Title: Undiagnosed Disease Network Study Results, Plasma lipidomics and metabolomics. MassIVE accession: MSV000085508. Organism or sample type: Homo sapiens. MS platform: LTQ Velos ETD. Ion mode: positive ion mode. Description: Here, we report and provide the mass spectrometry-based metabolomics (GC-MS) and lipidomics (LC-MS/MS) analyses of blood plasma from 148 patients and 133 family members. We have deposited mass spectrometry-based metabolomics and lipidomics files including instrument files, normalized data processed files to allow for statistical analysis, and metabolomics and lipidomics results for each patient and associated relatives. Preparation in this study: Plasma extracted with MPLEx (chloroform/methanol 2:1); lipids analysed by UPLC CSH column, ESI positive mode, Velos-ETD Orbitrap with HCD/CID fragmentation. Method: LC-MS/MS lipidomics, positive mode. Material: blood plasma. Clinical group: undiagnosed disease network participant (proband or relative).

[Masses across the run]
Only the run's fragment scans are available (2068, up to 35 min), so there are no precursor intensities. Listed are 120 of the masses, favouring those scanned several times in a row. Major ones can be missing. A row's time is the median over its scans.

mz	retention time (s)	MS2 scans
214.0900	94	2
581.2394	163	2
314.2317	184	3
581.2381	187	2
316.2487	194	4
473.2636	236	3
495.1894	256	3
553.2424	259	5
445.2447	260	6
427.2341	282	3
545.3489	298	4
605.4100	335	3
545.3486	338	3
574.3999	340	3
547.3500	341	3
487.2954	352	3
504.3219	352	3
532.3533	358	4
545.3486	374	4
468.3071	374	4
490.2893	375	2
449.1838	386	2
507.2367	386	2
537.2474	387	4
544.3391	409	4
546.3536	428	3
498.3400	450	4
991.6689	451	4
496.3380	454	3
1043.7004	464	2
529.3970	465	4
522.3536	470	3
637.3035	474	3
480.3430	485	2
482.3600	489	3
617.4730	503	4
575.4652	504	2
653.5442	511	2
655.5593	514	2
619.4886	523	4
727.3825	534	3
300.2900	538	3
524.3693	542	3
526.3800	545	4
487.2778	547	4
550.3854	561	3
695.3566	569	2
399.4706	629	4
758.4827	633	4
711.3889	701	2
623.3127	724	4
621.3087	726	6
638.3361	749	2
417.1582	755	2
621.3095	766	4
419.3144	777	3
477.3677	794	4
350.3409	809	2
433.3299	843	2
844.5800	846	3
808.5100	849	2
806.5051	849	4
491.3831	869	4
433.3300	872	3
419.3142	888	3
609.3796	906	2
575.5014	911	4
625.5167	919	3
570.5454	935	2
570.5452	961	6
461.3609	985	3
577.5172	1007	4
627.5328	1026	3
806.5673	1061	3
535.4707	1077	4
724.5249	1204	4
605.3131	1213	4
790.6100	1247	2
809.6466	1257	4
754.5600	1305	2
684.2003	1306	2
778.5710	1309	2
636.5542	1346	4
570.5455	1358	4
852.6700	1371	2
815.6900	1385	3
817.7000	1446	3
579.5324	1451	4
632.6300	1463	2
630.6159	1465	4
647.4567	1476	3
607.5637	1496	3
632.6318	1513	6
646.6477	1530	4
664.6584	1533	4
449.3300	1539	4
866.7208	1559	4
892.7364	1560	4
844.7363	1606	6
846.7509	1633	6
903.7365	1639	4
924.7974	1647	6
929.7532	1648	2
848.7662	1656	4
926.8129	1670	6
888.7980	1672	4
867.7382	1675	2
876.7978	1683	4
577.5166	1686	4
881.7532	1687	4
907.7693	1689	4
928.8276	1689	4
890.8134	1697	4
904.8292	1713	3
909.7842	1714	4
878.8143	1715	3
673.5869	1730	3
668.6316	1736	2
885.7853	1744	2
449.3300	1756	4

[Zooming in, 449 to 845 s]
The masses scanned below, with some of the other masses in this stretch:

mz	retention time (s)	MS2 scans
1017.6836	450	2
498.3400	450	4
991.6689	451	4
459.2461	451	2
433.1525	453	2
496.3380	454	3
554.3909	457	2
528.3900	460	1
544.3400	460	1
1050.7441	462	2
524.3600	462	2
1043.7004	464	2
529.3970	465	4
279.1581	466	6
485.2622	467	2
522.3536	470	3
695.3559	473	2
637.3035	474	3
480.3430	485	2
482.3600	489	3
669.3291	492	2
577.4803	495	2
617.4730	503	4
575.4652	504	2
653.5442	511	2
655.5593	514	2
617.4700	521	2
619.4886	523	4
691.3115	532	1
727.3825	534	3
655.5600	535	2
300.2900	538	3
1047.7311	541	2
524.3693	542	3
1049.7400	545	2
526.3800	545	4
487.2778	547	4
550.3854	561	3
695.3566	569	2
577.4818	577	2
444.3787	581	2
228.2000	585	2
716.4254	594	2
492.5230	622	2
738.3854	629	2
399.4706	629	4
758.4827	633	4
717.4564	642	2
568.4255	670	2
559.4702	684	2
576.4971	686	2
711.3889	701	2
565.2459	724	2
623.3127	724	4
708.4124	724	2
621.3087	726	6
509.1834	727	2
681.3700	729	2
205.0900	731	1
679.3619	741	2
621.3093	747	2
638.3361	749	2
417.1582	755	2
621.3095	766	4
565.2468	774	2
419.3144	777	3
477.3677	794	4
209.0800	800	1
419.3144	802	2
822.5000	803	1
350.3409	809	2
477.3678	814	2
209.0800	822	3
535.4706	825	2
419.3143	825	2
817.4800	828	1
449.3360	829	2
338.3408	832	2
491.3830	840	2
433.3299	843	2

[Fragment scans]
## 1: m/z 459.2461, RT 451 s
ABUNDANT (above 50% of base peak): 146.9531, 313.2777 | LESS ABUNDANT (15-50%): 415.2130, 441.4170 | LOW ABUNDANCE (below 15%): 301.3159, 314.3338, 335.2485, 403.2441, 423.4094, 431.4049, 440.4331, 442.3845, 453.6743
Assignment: Best ion formula, uncertain: C21H41NaO7P+. This scan alone may not settle the call.

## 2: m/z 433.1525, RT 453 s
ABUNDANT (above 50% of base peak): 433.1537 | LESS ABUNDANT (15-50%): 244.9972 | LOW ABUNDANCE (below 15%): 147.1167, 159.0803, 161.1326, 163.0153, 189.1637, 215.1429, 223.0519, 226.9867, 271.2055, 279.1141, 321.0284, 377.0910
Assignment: Ranked ion formulas (unconfirmed): C24H27NaO4P+, score 0.27. Precursor loses C4H8 to 377.0910. Small ions: 161.1326 C12H17+, 147.1167 C11H15+.

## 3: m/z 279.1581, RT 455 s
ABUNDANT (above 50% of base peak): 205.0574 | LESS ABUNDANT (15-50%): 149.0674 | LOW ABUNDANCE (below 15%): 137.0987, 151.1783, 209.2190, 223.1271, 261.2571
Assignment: Composition C16H23O4+; not identified further. This scan alone may not settle the call. Some main peaks are unassigned, so the spectrum may be mixed.

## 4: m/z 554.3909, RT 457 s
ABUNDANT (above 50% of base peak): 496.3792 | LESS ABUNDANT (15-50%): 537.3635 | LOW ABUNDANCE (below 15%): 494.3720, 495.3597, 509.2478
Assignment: Best ion formula, uncertain: C26H57N3O7P+. This scan alone may not settle the call.

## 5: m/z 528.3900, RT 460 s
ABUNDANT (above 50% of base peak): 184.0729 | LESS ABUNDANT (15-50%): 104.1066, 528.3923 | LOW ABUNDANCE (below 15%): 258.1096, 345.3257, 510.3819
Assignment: Ranked ion formulas (unconfirmed): C28H55N3O4P+, score 0.11. Small ions: 104.1066 C5H14NO+. Commonly read as 104.1066 (choline), though other structures fit.

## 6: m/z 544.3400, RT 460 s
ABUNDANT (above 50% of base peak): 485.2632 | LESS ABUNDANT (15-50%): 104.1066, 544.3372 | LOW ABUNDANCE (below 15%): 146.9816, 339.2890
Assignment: Probably LPC 20:4, C28H50NO7P, as [M+H]+.
Peak formulas, by exact mass: 544.3372 = C28H51NO7P+ (precursor); 485.2632 = C25H42O7P+ (C3H9N lost); 104.1066 = C5H14NO+

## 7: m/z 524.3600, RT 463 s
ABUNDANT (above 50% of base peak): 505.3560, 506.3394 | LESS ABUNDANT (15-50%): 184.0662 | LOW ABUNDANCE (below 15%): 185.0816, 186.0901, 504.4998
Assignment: Composition C26H53NO7P+; not identified further. The selected precursor is its M+2 isotope peak.

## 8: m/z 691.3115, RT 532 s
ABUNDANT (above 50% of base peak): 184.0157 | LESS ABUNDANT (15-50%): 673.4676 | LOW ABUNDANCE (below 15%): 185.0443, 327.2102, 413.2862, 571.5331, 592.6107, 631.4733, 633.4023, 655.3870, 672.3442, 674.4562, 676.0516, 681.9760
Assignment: Ranked ion formulas (unconfirmed): C36H51O11S+, score 0.14.

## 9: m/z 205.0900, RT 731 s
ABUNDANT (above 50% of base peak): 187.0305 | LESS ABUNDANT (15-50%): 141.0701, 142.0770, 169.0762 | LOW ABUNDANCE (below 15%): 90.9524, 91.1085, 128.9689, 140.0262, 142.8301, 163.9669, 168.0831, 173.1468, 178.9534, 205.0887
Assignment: Not annotated.

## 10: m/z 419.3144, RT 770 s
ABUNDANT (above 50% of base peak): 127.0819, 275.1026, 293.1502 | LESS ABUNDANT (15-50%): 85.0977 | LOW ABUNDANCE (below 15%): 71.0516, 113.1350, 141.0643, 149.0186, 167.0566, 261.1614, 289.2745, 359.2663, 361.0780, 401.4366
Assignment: Composition C26H43O4+; not identified further. This scan alone may not settle the call. Some main peaks are unassigned, so the spectrum may be mixed.

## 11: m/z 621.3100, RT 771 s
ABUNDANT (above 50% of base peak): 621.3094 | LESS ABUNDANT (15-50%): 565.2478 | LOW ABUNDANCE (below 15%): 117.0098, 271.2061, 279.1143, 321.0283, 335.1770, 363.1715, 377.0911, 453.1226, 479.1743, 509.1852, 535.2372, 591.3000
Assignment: C33H51O7P2+; most likely C33H50O7P2 as [M+H]+. No structure assigned. This scan alone may not settle the call.
Peak formulas, by exact mass: 621.3094 = C33H51O7P2+ (precursor); 591.3000 = C32H49O6P2+ (CH2O lost); 565.2478 = C29H43O7P2+ (C4H8 lost); 535.2372 = C28H41O6P2+ (C5H10O lost); 509.1852 = C25H35O7P2+ (C8H16 lost); 479.1743 = C24H33O6P2+ (C9H18O lost); 453.1226 = C21H27O7P2+ (C12H24 lost); 377.0911 = C15H23O7P2+; 363.1715 = C20H28O4P+; 335.1770 = C19H28O3P+; 321.0283 = C11H15O7P2+; 279.1143 = C15H20O3P+
Ranked candidates for C33H50O7P2 [M+H]+: CC(C)(C)c1ccc(OP2OCC3(CO2)COP(=O)(Oc2ccc(C(C)(C)C)cc2C(C)(C)C)OC3)c(C(C)(C)C)c1, p=0.29; CC(C)(C)c1ccc(OP2(=O)OCC3(CO2)COP(=O)(c2ccc(C(C)(C)C)cc2C(C)(C)C)OC3)c(C(C)(C)C)c1 (in silico), p=0.03; not listed, p=0.68

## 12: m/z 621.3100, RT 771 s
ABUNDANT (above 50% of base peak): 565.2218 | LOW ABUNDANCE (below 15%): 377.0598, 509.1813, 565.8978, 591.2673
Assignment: Best ion formula, uncertain: C33H51O7P2+. This scan alone may not settle the call. Some main peaks are unassigned, so the spectrum may be mixed.

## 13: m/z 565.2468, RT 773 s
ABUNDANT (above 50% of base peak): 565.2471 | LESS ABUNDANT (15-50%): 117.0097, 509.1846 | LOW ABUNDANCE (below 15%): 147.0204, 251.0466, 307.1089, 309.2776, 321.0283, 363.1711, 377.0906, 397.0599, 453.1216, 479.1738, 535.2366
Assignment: Precursor loses CH2O to 535.2366, C4H8 to 509.1846.

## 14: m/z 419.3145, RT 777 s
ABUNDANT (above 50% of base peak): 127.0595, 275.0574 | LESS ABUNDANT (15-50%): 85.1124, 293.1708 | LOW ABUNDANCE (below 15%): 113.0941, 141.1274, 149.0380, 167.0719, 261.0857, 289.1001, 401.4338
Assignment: Best ion formula, uncertain: C26H43O4+. This scan alone may not settle the call. Some main peaks are unassigned, so the spectrum may be mixed.

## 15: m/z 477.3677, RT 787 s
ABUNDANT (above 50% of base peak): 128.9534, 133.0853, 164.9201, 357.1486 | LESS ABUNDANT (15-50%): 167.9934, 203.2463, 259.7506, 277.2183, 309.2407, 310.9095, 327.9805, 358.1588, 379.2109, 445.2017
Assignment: Best ion formula, uncertain: C28H49N2O4+. This scan alone may not settle the call.

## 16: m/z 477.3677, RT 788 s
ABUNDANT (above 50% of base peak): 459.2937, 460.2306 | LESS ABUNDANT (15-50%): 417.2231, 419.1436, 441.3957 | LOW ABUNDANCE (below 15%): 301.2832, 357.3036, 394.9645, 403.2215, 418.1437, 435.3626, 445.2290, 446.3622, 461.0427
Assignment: Best ion formula, uncertain: C28H49N2O4+. This scan alone may not settle the call. Some main peaks are unassigned, so the spectrum may be mixed.

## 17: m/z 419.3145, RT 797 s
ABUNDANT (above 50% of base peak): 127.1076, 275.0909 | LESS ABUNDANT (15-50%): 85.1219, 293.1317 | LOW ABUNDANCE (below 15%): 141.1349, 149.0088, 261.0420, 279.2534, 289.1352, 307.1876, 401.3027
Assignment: Composition C26H43O4+; not identified further. This scan alone may not settle the call. Some main peaks are unassigned, so the spectrum may be mixed.

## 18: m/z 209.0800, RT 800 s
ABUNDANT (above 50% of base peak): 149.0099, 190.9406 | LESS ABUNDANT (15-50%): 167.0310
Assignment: Best ion formula, uncertain: C11H13O4+. This scan alone may not settle the call. Some main peaks are unassigned, so the spectrum may be mixed.

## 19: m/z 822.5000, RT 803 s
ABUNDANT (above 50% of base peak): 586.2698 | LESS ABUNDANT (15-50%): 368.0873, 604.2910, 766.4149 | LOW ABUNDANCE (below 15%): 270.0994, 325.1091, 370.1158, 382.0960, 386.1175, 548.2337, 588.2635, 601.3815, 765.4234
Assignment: Best ion formula, uncertain: C48H69N3NaO7+. This scan alone may not settle the call.

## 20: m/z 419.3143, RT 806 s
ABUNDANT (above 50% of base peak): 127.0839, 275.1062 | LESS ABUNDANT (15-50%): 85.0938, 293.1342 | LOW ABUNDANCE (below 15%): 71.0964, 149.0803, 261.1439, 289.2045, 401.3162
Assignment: Composition C26H43O4+; not identified further. This scan alone may not settle the call. Some main peaks are unassigned, so the spectrum may be mixed.

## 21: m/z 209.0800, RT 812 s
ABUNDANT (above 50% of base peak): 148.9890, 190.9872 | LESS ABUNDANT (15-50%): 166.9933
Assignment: Best ion formula, uncertain: C11H13O4+. This scan alone may not settle the call. Some main peaks are unassigned, so the spectrum may be mixed.

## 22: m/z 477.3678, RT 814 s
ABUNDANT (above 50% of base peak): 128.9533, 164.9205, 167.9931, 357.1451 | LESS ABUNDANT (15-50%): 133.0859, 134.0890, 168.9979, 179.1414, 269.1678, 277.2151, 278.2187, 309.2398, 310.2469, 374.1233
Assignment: Best ion formula, uncertain: C28H49N2O4+. This scan alone may not settle the call.

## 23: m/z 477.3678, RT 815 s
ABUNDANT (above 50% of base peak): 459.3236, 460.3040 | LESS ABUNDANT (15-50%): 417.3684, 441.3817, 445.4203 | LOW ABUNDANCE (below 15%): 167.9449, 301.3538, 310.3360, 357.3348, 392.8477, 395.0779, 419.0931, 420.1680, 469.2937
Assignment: Best ion formula, uncertain: C28H49N2O4+. This scan alone may not settle the call. Some main peaks are unassigned, so the spectrum may be mixed.

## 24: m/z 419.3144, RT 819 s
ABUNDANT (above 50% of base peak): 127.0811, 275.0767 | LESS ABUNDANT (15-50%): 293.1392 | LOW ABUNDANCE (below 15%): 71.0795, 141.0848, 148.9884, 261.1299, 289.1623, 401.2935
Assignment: Best ion formula, uncertain: C26H43O4+. This scan alone may not settle the call. Some main peaks are unassigned, so the spectrum may be mixed.

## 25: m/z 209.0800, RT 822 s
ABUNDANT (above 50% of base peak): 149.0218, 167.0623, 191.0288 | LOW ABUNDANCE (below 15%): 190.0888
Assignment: Best ion formula, uncertain: C11H13O4+. This scan alone may not settle the call. Some main peaks are unassigned, so the spectrum may be mixed.

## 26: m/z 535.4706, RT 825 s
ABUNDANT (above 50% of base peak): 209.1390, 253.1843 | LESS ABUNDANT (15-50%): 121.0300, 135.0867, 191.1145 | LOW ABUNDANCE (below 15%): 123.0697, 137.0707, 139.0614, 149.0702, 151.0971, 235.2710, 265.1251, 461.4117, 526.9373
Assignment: Composition C34H63O4+; not identified further. This scan alone may not settle the call.

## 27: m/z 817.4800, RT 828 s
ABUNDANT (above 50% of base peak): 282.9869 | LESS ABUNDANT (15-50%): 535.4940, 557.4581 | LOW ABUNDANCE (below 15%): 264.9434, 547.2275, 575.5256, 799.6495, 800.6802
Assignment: Best ion formula, uncertain: C40H75NaO13P+. This scan alone may not settle the call.

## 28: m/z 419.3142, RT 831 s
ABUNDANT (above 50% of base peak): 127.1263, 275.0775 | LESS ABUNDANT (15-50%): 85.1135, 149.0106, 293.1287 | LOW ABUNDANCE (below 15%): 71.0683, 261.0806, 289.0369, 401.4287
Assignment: Composition C26H43O4+; not identified further. This scan alone may not settle the call. Some main peaks are unassigned, so the spectrum may be mixed.

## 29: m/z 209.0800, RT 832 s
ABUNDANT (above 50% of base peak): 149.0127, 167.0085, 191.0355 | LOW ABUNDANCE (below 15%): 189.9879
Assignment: Best ion formula, uncertain: C11H13O4+. This scan alone may not settle the call. Some main peaks are unassigned, so the spectrum may be mixed.

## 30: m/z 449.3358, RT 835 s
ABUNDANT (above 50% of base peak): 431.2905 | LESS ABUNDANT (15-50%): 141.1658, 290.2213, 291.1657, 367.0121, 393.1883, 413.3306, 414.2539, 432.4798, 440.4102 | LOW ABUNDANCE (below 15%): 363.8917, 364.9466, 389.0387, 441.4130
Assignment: Best ion formula, uncertain: C26H45N2O4+. This scan alone may not settle the call. Some main peaks are unassigned, so the spectrum may be mixed.

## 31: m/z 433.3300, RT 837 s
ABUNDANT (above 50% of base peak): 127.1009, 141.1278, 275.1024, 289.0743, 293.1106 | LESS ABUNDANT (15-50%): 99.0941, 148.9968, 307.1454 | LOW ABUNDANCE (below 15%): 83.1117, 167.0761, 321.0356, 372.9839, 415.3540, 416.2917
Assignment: Best ion formula, uncertain: C27H45O4+. Some main peaks are unassigned, so the spectrum may be mixed.

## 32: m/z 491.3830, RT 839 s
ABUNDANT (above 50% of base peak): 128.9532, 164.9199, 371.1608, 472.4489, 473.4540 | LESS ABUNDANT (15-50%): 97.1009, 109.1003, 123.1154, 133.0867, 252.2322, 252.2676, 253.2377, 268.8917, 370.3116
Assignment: Best ion formula, uncertain: C29H51N2O4+. This scan alone may not settle the call. Some main peaks are unassigned, so the spectrum may be mixed.

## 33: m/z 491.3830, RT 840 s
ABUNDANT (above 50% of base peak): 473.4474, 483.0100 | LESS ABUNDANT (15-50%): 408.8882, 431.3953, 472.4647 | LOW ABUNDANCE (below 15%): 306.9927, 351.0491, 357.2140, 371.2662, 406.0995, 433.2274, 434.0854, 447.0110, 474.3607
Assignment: Best ion formula, uncertain: C29H51N2O4+. This scan alone may not settle the call. Some main peaks are unassigned, so the spectrum may be mixed.

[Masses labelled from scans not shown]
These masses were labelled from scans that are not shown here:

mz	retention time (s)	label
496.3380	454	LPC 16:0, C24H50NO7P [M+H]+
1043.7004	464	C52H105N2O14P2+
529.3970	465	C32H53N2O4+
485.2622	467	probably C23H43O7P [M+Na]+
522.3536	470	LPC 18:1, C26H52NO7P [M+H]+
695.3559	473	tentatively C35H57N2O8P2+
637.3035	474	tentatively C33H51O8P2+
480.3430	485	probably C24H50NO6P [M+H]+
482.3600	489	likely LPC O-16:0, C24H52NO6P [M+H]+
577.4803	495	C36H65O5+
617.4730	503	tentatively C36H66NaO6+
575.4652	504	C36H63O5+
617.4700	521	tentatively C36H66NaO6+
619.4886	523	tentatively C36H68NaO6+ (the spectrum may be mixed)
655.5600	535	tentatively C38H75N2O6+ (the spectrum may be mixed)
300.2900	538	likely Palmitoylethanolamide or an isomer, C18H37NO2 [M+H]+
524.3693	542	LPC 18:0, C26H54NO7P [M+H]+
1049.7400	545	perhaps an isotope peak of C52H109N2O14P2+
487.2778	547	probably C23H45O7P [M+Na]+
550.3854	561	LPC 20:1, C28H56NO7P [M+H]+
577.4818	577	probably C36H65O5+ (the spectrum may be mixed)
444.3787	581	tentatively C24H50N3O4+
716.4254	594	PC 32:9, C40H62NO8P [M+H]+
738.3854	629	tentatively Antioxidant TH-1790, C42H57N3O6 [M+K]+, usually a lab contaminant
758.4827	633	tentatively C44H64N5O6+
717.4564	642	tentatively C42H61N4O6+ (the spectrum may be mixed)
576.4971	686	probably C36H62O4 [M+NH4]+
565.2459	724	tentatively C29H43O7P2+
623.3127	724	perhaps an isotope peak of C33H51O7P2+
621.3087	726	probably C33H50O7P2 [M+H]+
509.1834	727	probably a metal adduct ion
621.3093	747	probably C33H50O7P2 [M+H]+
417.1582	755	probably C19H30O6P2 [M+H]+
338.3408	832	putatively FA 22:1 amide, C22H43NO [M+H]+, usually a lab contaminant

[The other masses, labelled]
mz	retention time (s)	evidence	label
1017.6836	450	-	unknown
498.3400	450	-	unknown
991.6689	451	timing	probably [2M+H]+ of the molecule that gives 496.3380 (LPC 16:0)
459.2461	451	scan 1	tentatively C21H41NaO7P+
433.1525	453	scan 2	unknown
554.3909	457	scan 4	tentatively C26H57N3O7P+
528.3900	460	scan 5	unknown
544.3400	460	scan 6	likely LPC 20:4, C28H50NO7P [M+H]+
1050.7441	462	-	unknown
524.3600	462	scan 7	perhaps an isotope peak of C26H53NO7P+
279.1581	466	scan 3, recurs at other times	probably C16H23O4+ (the spectrum may be mixed) (perhaps background, or a peak's tail)
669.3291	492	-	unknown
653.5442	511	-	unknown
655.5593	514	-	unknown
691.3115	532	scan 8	unknown
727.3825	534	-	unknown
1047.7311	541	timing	probably [2M+H]+ of the molecule that gives 524.3693 (LPC 18:0)
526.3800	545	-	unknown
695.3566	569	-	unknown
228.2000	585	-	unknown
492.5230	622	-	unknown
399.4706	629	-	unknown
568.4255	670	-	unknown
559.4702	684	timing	probably [M+H]+ of the molecule that gives 576.4971 (C36H62O4)
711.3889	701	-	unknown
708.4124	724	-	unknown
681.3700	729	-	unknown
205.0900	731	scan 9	unknown
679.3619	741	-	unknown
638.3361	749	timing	probably [M+NH4]+ of the molecule that gives 621.3093 (C33H50O7P2)
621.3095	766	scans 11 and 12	probably C33H50O7P2 [M+H]+
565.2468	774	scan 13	unknown
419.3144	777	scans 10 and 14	probably C26H43O4+ (the spectrum may be mixed)
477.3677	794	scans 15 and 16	tentatively C28H49N2O4+
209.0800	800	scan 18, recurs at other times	tentatively C11H13O4+ (the spectrum may be mixed) (perhaps background, or a peak's tail)
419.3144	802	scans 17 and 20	probably C26H43O4+ (the spectrum may be mixed)
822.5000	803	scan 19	tentatively C48H69N3NaO7+
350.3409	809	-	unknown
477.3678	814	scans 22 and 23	tentatively C28H49N2O4+
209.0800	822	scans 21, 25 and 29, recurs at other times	tentatively C11H13O4+ (the spectrum may be mixed) (perhaps background, or a peak's tail)
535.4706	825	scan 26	probably C34H63O4+
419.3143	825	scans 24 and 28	tentatively C26H43O4+ (the spectrum may be mixed)
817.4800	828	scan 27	tentatively C40H75NaO13P+
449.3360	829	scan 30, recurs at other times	tentatively C26H45N2O4+ (the spectrum may be mixed) (perhaps background, or a peak's tail)
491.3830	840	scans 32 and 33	tentatively C29H51N2O4+ (the spectrum may be mixed)
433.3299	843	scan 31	tentatively C27H45O4+ (the spectrum may be mixed)

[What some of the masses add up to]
- At 454 s, 2 masses probably come from one molecule, LPC 16:0 (C24H50NO7P): 496.3380 [M+H]+ and 991.6689 [2M+H]+.
- At 542 s, 2 masses probably come from one molecule, LPC 18:0 (C26H54NO7P): 524.3693 [M+H]+ and 1047.7311 [2M+H]+.
- At 686 s, 2 masses probably come from one molecule, C36H62O4: 576.4971 [M+NH4]+ and 559.4702 [M+H]+.
- At 747 s, 2 masses probably come from one molecule, C33H50O7P2: 621.3093 [M+H]+ and 638.3361 [M+NH4]+.